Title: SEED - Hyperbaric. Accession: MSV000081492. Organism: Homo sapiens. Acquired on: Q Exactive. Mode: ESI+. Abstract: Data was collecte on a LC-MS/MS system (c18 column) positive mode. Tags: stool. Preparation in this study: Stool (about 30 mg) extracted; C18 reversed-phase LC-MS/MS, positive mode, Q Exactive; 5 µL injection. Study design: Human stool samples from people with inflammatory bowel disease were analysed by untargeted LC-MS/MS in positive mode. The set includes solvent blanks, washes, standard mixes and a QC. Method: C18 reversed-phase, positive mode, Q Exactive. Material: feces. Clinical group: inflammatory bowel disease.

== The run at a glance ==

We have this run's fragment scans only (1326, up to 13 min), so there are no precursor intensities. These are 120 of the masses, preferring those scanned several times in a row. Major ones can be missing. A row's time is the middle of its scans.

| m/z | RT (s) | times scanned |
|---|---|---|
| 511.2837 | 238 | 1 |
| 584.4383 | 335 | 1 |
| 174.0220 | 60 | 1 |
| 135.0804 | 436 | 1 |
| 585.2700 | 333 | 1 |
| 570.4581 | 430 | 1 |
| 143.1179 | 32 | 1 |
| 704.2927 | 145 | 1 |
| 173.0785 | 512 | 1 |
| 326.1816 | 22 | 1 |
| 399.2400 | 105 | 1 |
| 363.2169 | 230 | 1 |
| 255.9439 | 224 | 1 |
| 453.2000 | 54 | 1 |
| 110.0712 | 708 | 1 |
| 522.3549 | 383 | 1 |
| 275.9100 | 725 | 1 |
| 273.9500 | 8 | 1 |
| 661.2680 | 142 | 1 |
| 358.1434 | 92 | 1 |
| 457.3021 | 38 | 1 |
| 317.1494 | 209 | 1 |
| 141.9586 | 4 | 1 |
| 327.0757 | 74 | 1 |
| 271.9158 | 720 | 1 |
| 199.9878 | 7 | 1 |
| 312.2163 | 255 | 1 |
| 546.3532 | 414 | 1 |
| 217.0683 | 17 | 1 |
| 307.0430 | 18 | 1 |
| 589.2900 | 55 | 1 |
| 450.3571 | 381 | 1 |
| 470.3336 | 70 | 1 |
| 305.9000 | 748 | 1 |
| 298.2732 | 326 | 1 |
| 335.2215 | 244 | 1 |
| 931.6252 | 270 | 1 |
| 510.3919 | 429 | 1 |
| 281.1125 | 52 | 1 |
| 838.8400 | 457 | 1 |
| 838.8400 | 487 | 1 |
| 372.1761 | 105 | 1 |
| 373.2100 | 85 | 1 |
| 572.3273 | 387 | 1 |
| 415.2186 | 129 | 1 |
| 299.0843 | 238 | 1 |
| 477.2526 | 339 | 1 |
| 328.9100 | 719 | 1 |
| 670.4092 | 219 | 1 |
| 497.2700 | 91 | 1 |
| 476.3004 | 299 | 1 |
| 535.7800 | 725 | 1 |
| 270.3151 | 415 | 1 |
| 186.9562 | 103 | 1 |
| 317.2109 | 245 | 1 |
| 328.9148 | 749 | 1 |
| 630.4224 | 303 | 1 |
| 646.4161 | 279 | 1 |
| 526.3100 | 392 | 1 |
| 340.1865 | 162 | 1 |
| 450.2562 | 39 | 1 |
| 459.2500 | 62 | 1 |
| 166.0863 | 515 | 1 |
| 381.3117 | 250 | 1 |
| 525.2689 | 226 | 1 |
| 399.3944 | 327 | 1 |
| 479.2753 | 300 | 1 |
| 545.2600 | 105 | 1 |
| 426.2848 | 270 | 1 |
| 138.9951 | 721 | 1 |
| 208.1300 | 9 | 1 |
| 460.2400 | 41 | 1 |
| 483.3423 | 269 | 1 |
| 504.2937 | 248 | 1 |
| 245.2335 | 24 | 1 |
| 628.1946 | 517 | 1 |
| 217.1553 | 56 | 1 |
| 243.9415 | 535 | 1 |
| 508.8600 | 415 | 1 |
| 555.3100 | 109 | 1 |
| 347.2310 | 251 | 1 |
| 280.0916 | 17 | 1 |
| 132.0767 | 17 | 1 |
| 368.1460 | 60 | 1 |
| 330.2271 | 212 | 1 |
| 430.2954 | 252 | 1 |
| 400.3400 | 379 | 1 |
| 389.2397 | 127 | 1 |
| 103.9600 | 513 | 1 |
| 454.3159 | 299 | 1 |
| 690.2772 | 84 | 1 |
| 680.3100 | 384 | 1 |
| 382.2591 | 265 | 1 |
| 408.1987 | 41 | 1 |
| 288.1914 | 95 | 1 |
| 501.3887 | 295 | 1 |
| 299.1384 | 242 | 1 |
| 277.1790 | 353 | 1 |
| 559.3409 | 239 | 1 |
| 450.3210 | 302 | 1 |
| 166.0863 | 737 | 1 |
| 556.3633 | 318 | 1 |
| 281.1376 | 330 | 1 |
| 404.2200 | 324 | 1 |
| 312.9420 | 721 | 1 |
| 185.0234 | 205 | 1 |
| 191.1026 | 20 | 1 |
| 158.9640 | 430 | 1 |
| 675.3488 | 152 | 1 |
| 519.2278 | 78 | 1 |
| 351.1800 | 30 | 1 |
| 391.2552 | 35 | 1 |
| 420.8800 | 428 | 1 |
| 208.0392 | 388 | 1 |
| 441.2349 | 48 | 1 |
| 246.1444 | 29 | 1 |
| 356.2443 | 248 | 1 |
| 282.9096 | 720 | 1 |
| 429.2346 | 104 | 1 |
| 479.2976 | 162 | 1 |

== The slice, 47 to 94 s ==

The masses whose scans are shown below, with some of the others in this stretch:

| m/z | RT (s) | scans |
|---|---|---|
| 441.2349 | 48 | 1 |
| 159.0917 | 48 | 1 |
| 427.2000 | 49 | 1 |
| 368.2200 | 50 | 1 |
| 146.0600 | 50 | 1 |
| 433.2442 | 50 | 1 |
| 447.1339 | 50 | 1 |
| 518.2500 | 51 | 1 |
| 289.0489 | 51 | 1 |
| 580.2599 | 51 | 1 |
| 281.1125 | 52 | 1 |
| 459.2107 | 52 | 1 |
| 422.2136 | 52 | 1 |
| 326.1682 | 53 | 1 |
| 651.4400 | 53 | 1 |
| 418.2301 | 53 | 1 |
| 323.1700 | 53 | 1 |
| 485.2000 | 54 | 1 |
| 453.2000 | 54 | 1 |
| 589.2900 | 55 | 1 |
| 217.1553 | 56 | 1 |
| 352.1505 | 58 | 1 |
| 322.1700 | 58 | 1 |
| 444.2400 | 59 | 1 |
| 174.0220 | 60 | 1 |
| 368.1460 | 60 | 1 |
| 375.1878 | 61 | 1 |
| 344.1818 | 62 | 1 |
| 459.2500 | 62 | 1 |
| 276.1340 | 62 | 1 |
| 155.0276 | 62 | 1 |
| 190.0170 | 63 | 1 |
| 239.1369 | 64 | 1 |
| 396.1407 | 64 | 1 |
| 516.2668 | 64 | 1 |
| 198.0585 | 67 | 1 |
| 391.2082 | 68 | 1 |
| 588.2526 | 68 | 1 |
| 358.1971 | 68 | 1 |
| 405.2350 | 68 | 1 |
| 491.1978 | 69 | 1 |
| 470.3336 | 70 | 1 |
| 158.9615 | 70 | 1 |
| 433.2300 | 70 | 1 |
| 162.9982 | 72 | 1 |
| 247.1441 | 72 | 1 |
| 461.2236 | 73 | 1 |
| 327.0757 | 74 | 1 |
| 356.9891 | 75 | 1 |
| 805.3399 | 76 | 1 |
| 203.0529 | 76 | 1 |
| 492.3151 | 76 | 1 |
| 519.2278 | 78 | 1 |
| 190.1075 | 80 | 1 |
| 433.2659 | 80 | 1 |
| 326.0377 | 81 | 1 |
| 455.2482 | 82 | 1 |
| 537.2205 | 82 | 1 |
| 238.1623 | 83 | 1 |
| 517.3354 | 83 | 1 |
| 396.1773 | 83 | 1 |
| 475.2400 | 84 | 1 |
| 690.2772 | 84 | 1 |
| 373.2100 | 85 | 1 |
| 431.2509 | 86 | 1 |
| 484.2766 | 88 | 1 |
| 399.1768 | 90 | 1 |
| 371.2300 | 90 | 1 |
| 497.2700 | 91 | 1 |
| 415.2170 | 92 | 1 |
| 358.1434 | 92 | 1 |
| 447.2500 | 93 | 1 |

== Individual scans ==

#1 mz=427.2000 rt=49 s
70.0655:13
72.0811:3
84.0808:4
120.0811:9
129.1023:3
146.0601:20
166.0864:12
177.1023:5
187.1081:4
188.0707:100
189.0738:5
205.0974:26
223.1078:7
Fragments with one fitting formula: 120.0811 C8H10N+, 70.0655 C4H8N+.

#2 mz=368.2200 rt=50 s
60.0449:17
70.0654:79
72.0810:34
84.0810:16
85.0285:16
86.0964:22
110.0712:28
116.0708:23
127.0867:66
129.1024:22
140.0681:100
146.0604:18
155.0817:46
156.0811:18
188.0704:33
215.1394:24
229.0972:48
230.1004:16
Fragments with one fitting formula: 156.0811 C11H10N+, 155.0817 C7H11N2O2+, 129.1024 C6H13N2O+, 127.0867 C6H11N2O+, 116.0708 C5H10NO2+, 110.0712 C5H8N3+, 86.0964 C5H12N+, 85.0285 C4H5O2+, 84.0810 C5H10N+, 72.0810 C4H10N+, 70.0654 C4H8N+, 60.0449 C2H6NO+. Commonly read as 110.0712 (histidine immonium), 86.0964 (leucine or isoleucine immonium), 84.0810 (lysine or pipecolate immonium), though other structures fit.

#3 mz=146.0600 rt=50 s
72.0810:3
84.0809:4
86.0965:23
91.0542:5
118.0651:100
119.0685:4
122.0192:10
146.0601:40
Composition C9H8NO+; not identified further. This scan alone may not settle the call.
Peak assignments: m/z 91.0542 C7H7+ | m/z 118.0651 C8H8N+ | m/z 146.0601 precursor

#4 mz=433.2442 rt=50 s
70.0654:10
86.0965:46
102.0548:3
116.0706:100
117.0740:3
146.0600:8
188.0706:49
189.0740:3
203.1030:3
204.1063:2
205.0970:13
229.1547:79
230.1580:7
Ion formula probably C22H33N4O5+. This spectrum alone may not be enough to confirm it.
Peak assignments: m/z 70.0654 C4H8N+ | m/z 86.0965 C5H12N+ | m/z 116.0706 C5H10NO2+ | m/z 146.0600 C9H8NO+ | m/z 188.0706 C11H10NO2+ | m/z 205.0970 C11H13N2O2+ | m/z 229.1547 C11H21N2O3+

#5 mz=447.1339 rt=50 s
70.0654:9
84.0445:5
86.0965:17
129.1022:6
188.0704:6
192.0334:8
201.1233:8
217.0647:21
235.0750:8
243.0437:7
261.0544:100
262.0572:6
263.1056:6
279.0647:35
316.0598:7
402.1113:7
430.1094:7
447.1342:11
Fragments with one fitting formula: 129.1022 C6H13N2O+, 86.0965 C5H12N+, 84.0445 C4H6NO+, 70.0654 C4H8N+. Commonly read as 86.0965 (leucine or isoleucine immonium), though other structures fit.

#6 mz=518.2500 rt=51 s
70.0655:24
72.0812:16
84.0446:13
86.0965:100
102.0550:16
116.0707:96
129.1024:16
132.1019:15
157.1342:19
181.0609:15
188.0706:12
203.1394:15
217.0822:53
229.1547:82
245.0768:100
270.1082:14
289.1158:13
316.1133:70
Tentative formulas, best first: C26H36N3O8+, score 0.26. Fragments with one fitting formula: 157.1342 C8H17N2O+, 132.1019 C6H14NO2+, 129.1024 C6H13N2O+, 116.0707 C5H10NO2+, 102.0550 C4H8NO2+, 86.0965 C5H12N+, 84.0446 C4H6NO+, 72.0812 C4H10N+, 70.0655 C4H8N+. Commonly read as 86.0965 (leucine or isoleucine immonium), 70.0655 (proline immonium), though other structures fit.

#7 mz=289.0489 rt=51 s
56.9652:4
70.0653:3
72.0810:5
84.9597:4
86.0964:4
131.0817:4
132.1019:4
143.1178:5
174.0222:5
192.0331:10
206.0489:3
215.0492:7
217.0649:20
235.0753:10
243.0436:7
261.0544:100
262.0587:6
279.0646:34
Mass differences fit CO to 261.0544. Fragments with one fitting formula: 72.0810 C4H10N+.

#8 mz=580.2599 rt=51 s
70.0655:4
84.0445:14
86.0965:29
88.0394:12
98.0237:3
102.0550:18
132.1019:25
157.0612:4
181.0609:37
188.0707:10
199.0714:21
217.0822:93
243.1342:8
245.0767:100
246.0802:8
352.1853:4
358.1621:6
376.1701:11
Fragments with one fitting formula: 132.1019 C6H14NO2+, 102.0550 C4H8NO2+, 88.0394 C3H6NO2+, 86.0965 C5H12N+, 84.0445 C4H6NO+. Commonly read as 86.0965 (leucine or isoleucine immonium), though other structures fit.

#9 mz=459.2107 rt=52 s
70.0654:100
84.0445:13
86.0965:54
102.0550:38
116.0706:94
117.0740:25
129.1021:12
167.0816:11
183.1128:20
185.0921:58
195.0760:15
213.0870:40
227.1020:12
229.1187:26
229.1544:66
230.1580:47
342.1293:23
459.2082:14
Fragments with one fitting formula: 167.0816 C8H11N2O2+, 129.1021 C6H13N2O+, 116.0706 C5H10NO2+, 102.0550 C4H8NO2+, 86.0965 C5H12N+, 84.0445 C4H6NO+, 70.0654 C4H8N+. Commonly read as 86.0965 (leucine or isoleucine immonium), 70.0654 (proline immonium), though other structures fit.

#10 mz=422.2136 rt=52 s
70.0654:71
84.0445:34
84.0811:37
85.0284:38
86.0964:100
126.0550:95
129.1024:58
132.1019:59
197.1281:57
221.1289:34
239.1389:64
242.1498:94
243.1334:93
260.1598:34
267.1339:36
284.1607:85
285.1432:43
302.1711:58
C17H32N3O9+; most likely C17H31N3O9 as [M+H]+. No structure assigned. This scan alone may not settle the call.
Peak assignments: m/z 70.0654 C4H8N+ | m/z 84.0445 C4H6NO+ | m/z 84.0811 C5H10N+ | m/z 85.0284 C4H5O2+ | m/z 86.0964 C5H12N+ | m/z 126.0550 C6H8NO2+ | m/z 129.1024 C6H13N2O+ | m/z 132.1019 C6H14NO2+ | m/z 197.1281 C10H17N2O2+ | m/z 221.1289 C12H17N2O2+ | m/z 239.1389 C12H19N2O3+ | m/z 242.1498 C11H20N3O3+ | m/z 243.1334 C11H19N2O4+ | m/z 260.1598 C11H22N3O4+ | m/z 284.1607 C13H22N3O4+ | m/z 302.1711 C13H24N3O5+

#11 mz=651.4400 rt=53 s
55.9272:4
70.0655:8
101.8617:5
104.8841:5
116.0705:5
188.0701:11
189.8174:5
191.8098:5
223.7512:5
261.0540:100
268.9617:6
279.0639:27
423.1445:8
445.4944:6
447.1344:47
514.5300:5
Fragments with one fitting formula: 116.0705 C5H10NO2+, 70.0655 C4H8N+.

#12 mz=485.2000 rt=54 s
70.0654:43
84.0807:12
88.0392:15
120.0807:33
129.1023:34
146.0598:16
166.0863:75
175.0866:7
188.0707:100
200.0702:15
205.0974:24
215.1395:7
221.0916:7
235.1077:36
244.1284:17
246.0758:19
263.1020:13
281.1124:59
Fragments with one fitting formula: 129.1023 C6H13N2O+, 120.0807 C8H10N+, 88.0392 C3H6NO2+, 84.0807 C5H10N+, 70.0654 C4H8N+. Commonly read as 120.0807 (phenylalanine immonium), 70.0654 (proline immonium), though other structures fit.

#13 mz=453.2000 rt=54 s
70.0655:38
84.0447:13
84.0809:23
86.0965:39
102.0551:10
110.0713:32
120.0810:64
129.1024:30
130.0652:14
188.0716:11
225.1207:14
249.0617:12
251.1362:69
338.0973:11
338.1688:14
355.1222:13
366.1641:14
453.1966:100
Fragments with one fitting formula: 130.0652 C9H8N+, 129.1024 C6H13N2O+, 120.0810 C8H10N+, 110.0713 C5H8N3+, 102.0551 C4H8NO2+, 86.0965 C5H12N+, 84.0809 C5H10N+, 84.0447 C4H6NO+, 70.0655 C4H8N+. Commonly read as 130.0652 (indole methylene), 120.0810 (phenylalanine immonium), 110.0713 (histidine immonium), though other structures fit.

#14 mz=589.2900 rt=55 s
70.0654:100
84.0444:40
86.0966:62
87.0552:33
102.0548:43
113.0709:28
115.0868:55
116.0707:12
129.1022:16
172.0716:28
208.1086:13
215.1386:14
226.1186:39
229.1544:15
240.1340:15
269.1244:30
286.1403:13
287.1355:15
Fragments with one fitting formula: 172.0716 C6H10N3O3+, 129.1022 C6H13N2O+, 116.0707 C5H10NO2+, 115.0868 C5H11N2O+, 113.0709 C5H9N2O+, 102.0548 C4H8NO2+, 87.0552 C3H7N2O+, 86.0966 C5H12N+, 84.0444 C4H6NO+, 70.0654 C4H8N+. Commonly read as 86.0966 (leucine or isoleucine immonium), 84.0444 (glutamate or glutamine fragment), 70.0654 (proline immonium), though other structures fit.

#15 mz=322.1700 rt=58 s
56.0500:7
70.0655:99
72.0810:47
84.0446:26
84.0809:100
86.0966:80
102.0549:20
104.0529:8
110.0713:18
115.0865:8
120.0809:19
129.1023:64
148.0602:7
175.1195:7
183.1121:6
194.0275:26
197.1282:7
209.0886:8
Fragments with one fitting formula: 129.1023 C6H13N2O+, 120.0809 C8H10N+, 115.0865 C5H11N2O+, 110.0713 C5H8N3+, 102.0549 C4H8NO2+, 86.0966 C5H12N+, 84.0809 C5H10N+, 84.0446 C4H6NO+, 72.0810 C4H10N+, 70.0655 C4H8N+, 56.0500 C3H6N+. Commonly read as 120.0809 (phenylalanine immonium), 110.0713 (histidine immonium), 86.0966 (leucine or isoleucine immonium), though other structures fit.

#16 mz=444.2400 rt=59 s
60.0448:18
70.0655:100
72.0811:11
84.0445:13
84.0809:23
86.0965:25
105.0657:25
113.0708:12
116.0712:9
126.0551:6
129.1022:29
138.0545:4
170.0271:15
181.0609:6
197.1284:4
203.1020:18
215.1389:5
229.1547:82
Fragments with one fitting formula: 129.1022 C6H13N2O+, 126.0551 C6H8NO2+, 116.0712 C5H10NO2+, 113.0708 C5H9N2O+, 105.0657 C3H9N2O2+, 86.0965 C5H12N+, 84.0809 C5H10N+, 84.0445 C4H6NO+, 72.0811 C4H10N+, 70.0655 C4H8N+, 60.0448 C2H6NO+. Commonly read as 86.0965 (leucine or isoleucine immonium), 84.0809 (lysine or pipecolate immonium), 70.0655 (proline immonium), though other structures fit.

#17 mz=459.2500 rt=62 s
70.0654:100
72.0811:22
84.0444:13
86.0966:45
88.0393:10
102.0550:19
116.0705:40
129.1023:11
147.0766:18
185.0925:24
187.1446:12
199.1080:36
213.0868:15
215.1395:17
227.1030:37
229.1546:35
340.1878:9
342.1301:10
Tentative formulas, best first: C25H35N2O6+, score 0.10. Fragments with one fitting formula: 147.0766 C5H11N2O3+, 129.1023 C6H13N2O+, 116.0705 C5H10NO2+, 102.0550 C4H8NO2+, 88.0393 C3H6NO2+, 86.0966 C5H12N+, 84.0444 C4H6NO+, 72.0811 C4H10N+, 70.0654 C4H8N+. Commonly read as 86.0966 (leucine or isoleucine immonium), 70.0654 (proline immonium), though other structures fit.

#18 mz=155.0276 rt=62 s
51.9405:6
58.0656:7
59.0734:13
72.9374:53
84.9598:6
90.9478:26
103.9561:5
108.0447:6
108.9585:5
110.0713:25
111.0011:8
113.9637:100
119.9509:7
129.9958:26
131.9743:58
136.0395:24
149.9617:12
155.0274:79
Likely inorganic or metal-containing ion.

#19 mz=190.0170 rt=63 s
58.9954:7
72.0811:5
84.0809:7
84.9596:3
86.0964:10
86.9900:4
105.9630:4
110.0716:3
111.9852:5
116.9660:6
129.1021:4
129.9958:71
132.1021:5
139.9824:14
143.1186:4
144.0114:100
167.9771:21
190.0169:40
Ion formula probably C6H8NO4S+. This spectrum alone may not be enough to confirm it.
Peak assignments: m/z 58.9954 C2H3S+ | m/z 111.9852 C4H2NOS+ | m/z 129.9958 C4H4NO2S+ | m/z 144.0114 C5H6NO2S+ | m/z 190.0169 precursor
Ranked candidates for C6H7NO4S [M+H]+: COC(=O)C1=NC(C(=O)O)CS1 (in silico) 9% | Lanthionine ketimine, O=C(O)C1=NC(C(=O)O)CSC1 7% | O=C(O)CC1N=C(C(=O)O)CS1 6% | other 78%

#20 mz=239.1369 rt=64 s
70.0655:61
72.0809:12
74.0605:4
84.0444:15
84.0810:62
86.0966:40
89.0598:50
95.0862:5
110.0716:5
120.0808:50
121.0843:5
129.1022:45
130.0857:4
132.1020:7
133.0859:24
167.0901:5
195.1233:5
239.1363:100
C10H20N2NaO3+; most likely C10H20N2O3 as [M+Na]+. No structure assigned. Class: Carboxylic acids and derivatives. This ion alone may not settle the call.
Peak assignments: m/z 70.0655 C4H8N+ | m/z 72.0809 C4H10N+ | m/z 74.0605 C3H8NO+ | m/z 84.0444 C4H6NO+ | m/z 84.0810 C5H10N+ | m/z 86.0966 C5H12N+ | m/z 89.0598 C4H9O2+ | m/z 95.0862 C7H11+ | m/z 120.0808 C8H10N+ | m/z 129.1022 C6H13N2O+ | m/z 130.0857 C6H12NO2+ | m/z 132.1020 C6H14NO2+ | m/z 133.0859 C6H13O3+ | m/z 239.1363 precursor

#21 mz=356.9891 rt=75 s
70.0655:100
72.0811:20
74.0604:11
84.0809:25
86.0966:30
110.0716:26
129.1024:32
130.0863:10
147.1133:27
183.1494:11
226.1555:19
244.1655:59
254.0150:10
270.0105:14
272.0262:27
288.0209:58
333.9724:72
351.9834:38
Fragments with one fitting formula: 147.1133 C6H15N2O2+, 130.0863 C6H12NO2+, 129.1024 C6H13N2O+, 110.0716 C5H8N3+, 86.0966 C5H12N+, 84.0809 C5H10N+, 74.0604 C3H8NO+, 72.0811 C4H10N+, 70.0655 C4H8N+. Commonly read as 110.0716 (histidine immonium), 86.0966 (leucine or isoleucine immonium), 84.0809 (lysine or pipecolate immonium), though other structures fit.

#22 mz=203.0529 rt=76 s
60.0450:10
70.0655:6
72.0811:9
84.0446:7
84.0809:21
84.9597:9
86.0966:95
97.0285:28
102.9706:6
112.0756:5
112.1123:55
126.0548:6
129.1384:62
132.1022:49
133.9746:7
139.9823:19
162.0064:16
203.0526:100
Fragments with one fitting formula: 126.0548 C6H8NO2+, 84.0446 C4H6NO+, 60.0450 C2H6NO+.

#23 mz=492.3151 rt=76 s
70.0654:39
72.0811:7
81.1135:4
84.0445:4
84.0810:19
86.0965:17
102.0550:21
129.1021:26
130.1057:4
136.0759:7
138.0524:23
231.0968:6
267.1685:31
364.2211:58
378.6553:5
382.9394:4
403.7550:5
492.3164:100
Ion formula probably C23H43N5NaO5+. This ion alone may not settle the call.
Peak assignments: m/z 70.0654 C4H8N+ | m/z 72.0811 C4H10N+ | m/z 84.0445 C4H6NO+ | m/z 84.0810 C5H10N+ | m/z 86.0965 C5H12N+ | m/z 102.0550 C4H8NO2+ | m/z 129.1021 C6H13N2O+ | m/z 136.0759 C8H10NO+ | m/z 138.0524 C5H9NNaO2+ | m/z 231.0968 C9H15N2O5+ | m/z 267.1685 C12H24N2NaO3+ | m/z 364.2211 C17H31N3NaO4+ | m/z 492.3164 precursor

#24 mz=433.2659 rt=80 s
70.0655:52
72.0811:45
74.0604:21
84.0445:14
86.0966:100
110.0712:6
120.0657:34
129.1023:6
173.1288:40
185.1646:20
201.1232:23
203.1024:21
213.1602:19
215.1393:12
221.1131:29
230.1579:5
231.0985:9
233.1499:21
C19H37N4O7+; most likely C19H36N4O7 as [M+H]+. No structure assigned.
Peak assignments: m/z 70.0655 C4H8N+ | m/z 72.0811 C4H10N+ | m/z 74.0604 C3H8NO+ | m/z 84.0445 C4H6NO+ | m/z 86.0966 C5H12N+ | m/z 110.0712 C5H8N3+ | m/z 120.0657 C4H10NO3+ | m/z 129.1023 C6H13N2O+ | m/z 173.1288 C8H17N2O2+ | m/z 185.1646 C10H21N2O+ | m/z 201.1232 C9H17N2O3+ | m/z 203.1024 C8H15N2O4+ | m/z 213.1602 C11H21N2O2+ | m/z 215.1393 C10H19N2O3+ | m/z 221.1131 C8H17N2O5+ | m/z 231.0985 C9H15N2O5+ | m/z 233.1499 C10H21N2O4+
Ranked candidates for C19H36N4O7 [M+H]+: CC(C)CC(NC(=O)C(NC(=O)C(N)C(C)O)C(C)C)C(=O)NC(C(=O)O)C(C)O (in silico) 8% | CCC(C)C(NC(=O)C(NC(=O)C(N)C(C)O)C(C)C)C(=O)NC(C(=O)O)C(C)O (in silico) 3% | other 89%

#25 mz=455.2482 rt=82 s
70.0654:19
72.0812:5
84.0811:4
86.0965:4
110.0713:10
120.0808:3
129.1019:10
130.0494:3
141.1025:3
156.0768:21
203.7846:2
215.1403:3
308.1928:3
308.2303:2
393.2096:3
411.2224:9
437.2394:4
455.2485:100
Comes out with scan 24, and together they fit one molecule, C19H36N4O7, as [M+H]+ there and [M+Na]+ here. Going by this scan only: C21H35N4O7+; most likely C21H34N4O7 as [M+H]+. No structure assigned. This scan alone may not settle the call.
Peak assignments: m/z 70.0654 C4H8N+ | m/z 72.0812 C4H10N+ | m/z 84.0811 C5H10N+ | m/z 86.0965 C5H12N+ | m/z 110.0713 C5H8N3+ | m/z 120.0808 C8H10N+ | m/z 129.1019 C6H13N2O+ | m/z 130.0494 C5H8NO3+ | m/z 141.1025 C7H13N2O+ | m/z 156.0768 C6H10N3O2+ | m/z 437.2394 C21H33N4O6+ | m/z 455.2485 precursor

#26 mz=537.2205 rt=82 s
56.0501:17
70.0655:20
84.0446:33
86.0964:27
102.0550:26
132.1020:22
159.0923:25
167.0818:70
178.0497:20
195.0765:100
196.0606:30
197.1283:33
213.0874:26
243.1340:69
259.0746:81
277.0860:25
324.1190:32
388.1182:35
Tentative formulas, best first: C27H34N2NaO8+, score 0.17. Fragments with one fitting formula: 167.0818 C8H11N2O2+, 159.0923 C10H11N2+, 132.1020 C6H14NO2+, 102.0550 C4H8NO2+, 86.0964 C5H12N+, 84.0446 C4H6NO+, 70.0655 C4H8N+, 56.0501 C3H6N+. Commonly read as 159.0923 (tryptophan immonium), 86.0964 (leucine or isoleucine immonium), 84.0446 (glutamate or glutamine fragment), though other structures fit.

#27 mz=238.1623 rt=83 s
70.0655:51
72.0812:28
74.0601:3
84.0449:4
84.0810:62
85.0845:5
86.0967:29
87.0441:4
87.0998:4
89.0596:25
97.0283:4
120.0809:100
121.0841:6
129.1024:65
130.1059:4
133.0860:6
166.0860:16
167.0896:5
Fragments with one fitting formula: 129.1024 C6H13N2O+, 120.0809 C8H10N+, 86.0967 C5H12N+, 84.0810 C5H10N+, 72.0812 C4H10N+, 70.0655 C4H8N+. Commonly read as 120.0809 (phenylalanine immonium), 86.0967 (leucine or isoleucine immonium), 84.0810 (lysine or pipecolate immonium), though other structures fit.

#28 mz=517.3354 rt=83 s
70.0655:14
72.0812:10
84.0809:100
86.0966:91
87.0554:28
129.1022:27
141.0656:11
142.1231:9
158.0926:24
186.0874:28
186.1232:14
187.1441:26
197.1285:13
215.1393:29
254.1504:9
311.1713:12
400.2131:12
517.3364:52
Ion formula probably C23H45N6O7+.
Peak assignments: m/z 70.0655 C4H8N+ | m/z 72.0812 C4H10N+ | m/z 84.0809 C5H10N+ | m/z 86.0966 C5H12N+ | m/z 87.0554 C3H7N2O+ | m/z 129.1022 C6H13N2O+ | m/z 141.0656 C6H9N2O2+ | m/z 142.1231 C8H16NO+ | m/z 158.0926 C6H12N3O2+ | m/z 186.0874 C7H12N3O3+ | m/z 186.1232 C8H16N3O2+ | m/z 187.1441 C9H19N2O2+ | m/z 197.1285 C10H17N2O2+ | m/z 215.1393 C10H19N2O3+ | m/z 254.1504 C12H20N3O3+ | m/z 311.1713 C14H23N4O4+ | m/z 517.3364 precursor

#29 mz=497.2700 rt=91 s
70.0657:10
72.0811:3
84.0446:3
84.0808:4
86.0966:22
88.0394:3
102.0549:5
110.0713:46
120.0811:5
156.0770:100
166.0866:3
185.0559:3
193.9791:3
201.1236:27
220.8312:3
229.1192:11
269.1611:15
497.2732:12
Fragments with one fitting formula: 156.0770 C6H10N3O2+, 110.0713 C5H8N3+, 86.0966 C5H12N+, 70.0657 C4H8N+. Commonly read as 110.0713 (histidine immonium), 86.0966 (leucine or isoleucine immonium), though other structures fit.

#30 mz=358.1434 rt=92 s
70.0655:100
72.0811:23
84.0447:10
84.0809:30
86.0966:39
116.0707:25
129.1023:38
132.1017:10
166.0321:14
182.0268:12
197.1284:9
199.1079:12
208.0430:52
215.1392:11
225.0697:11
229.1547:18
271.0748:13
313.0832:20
Tentative formulas, best first: C15H24N3O5S+, score 0.34. Fragments with one fitting formula: 132.1017 C6H14NO2+, 129.1023 C6H13N2O+, 116.0707 C5H10NO2+, 86.0966 C5H12N+, 84.0809 C5H10N+, 84.0447 C4H6NO+, 72.0811 C4H10N+, 70.0655 C4H8N+. Commonly read as 86.0966 (leucine or isoleucine immonium), 84.0809 (lysine or pipecolate immonium), 70.0655 (proline immonium), though other structures fit.

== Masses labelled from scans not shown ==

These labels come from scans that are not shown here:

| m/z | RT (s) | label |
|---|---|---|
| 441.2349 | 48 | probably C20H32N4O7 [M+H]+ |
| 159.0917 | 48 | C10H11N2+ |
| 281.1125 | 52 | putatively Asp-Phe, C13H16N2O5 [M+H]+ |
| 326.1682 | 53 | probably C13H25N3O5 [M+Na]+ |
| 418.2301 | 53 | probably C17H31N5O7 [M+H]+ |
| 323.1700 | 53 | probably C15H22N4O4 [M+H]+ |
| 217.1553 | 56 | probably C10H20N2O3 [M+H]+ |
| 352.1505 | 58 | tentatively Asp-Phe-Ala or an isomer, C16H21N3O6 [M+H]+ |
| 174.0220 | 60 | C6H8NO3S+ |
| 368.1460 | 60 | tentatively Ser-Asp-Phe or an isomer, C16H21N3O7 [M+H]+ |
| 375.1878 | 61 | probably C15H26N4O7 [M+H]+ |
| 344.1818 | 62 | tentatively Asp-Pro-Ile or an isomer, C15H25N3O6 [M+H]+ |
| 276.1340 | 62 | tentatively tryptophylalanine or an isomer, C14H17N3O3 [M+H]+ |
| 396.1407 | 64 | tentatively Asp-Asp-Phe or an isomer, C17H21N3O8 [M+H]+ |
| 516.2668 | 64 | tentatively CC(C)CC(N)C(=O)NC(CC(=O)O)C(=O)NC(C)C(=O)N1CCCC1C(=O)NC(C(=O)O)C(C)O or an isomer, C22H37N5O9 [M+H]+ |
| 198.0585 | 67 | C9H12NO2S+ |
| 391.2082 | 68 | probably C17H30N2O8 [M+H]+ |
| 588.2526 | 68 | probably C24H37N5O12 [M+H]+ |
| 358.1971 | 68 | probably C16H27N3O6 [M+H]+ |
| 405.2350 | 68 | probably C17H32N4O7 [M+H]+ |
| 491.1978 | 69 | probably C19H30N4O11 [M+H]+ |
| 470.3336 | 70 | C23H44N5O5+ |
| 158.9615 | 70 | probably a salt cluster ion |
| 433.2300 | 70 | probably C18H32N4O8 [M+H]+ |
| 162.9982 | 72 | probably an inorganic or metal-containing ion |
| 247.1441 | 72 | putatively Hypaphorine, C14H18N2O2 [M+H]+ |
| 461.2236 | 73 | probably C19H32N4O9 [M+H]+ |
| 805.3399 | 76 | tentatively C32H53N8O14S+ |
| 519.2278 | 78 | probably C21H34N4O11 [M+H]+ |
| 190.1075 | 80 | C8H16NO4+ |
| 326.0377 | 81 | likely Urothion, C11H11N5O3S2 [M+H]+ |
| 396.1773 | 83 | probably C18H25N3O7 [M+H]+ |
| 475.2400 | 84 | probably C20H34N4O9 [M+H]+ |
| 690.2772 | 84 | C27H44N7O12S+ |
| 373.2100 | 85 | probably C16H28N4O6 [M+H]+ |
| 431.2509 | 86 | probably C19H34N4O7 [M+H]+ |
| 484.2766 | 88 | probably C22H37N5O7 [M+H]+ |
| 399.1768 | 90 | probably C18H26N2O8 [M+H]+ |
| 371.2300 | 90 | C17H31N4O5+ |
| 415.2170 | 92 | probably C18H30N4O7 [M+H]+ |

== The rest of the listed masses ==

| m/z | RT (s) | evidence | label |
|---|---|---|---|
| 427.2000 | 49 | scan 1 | unknown |
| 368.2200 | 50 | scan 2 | unknown |
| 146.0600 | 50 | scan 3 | probably C9H8NO+ |
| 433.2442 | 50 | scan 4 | tentatively C22H33N4O5+ |
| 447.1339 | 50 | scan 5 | unknown |
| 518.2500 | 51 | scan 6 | unknown |
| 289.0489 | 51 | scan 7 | unknown |
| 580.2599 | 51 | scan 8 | unknown |
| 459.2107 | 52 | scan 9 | unknown |
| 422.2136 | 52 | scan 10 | probably C17H31N3O9 [M+H]+ |
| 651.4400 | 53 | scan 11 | unknown |
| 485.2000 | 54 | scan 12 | unknown |
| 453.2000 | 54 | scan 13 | unknown |
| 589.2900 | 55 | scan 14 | unknown |
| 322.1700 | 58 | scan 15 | unknown |
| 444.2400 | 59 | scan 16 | unknown |
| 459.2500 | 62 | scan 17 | unknown |
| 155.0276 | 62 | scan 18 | probably an inorganic or metal-containing ion |
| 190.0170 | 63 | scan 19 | tentatively C6H8NO4S+ |
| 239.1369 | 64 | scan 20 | probably C10H20N2O3 [M+Na]+ |
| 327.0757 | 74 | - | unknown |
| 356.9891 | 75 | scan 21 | unknown |
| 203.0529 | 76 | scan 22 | unknown |
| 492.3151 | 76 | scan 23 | tentatively C23H43N5NaO5+ |
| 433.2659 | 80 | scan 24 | probably C19H36N4O7 [M+H]+ |
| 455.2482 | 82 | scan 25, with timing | probably C21H34N4O7 [M+H]+, though it may just be [M+Na]+ of the molecule that gives 433.2659 (C19H36N4O7) |
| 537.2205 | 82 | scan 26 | unknown |
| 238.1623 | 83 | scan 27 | unknown |
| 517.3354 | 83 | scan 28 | tentatively C23H45N6O7+ |
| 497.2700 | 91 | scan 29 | unknown |
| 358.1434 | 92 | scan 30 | unknown |
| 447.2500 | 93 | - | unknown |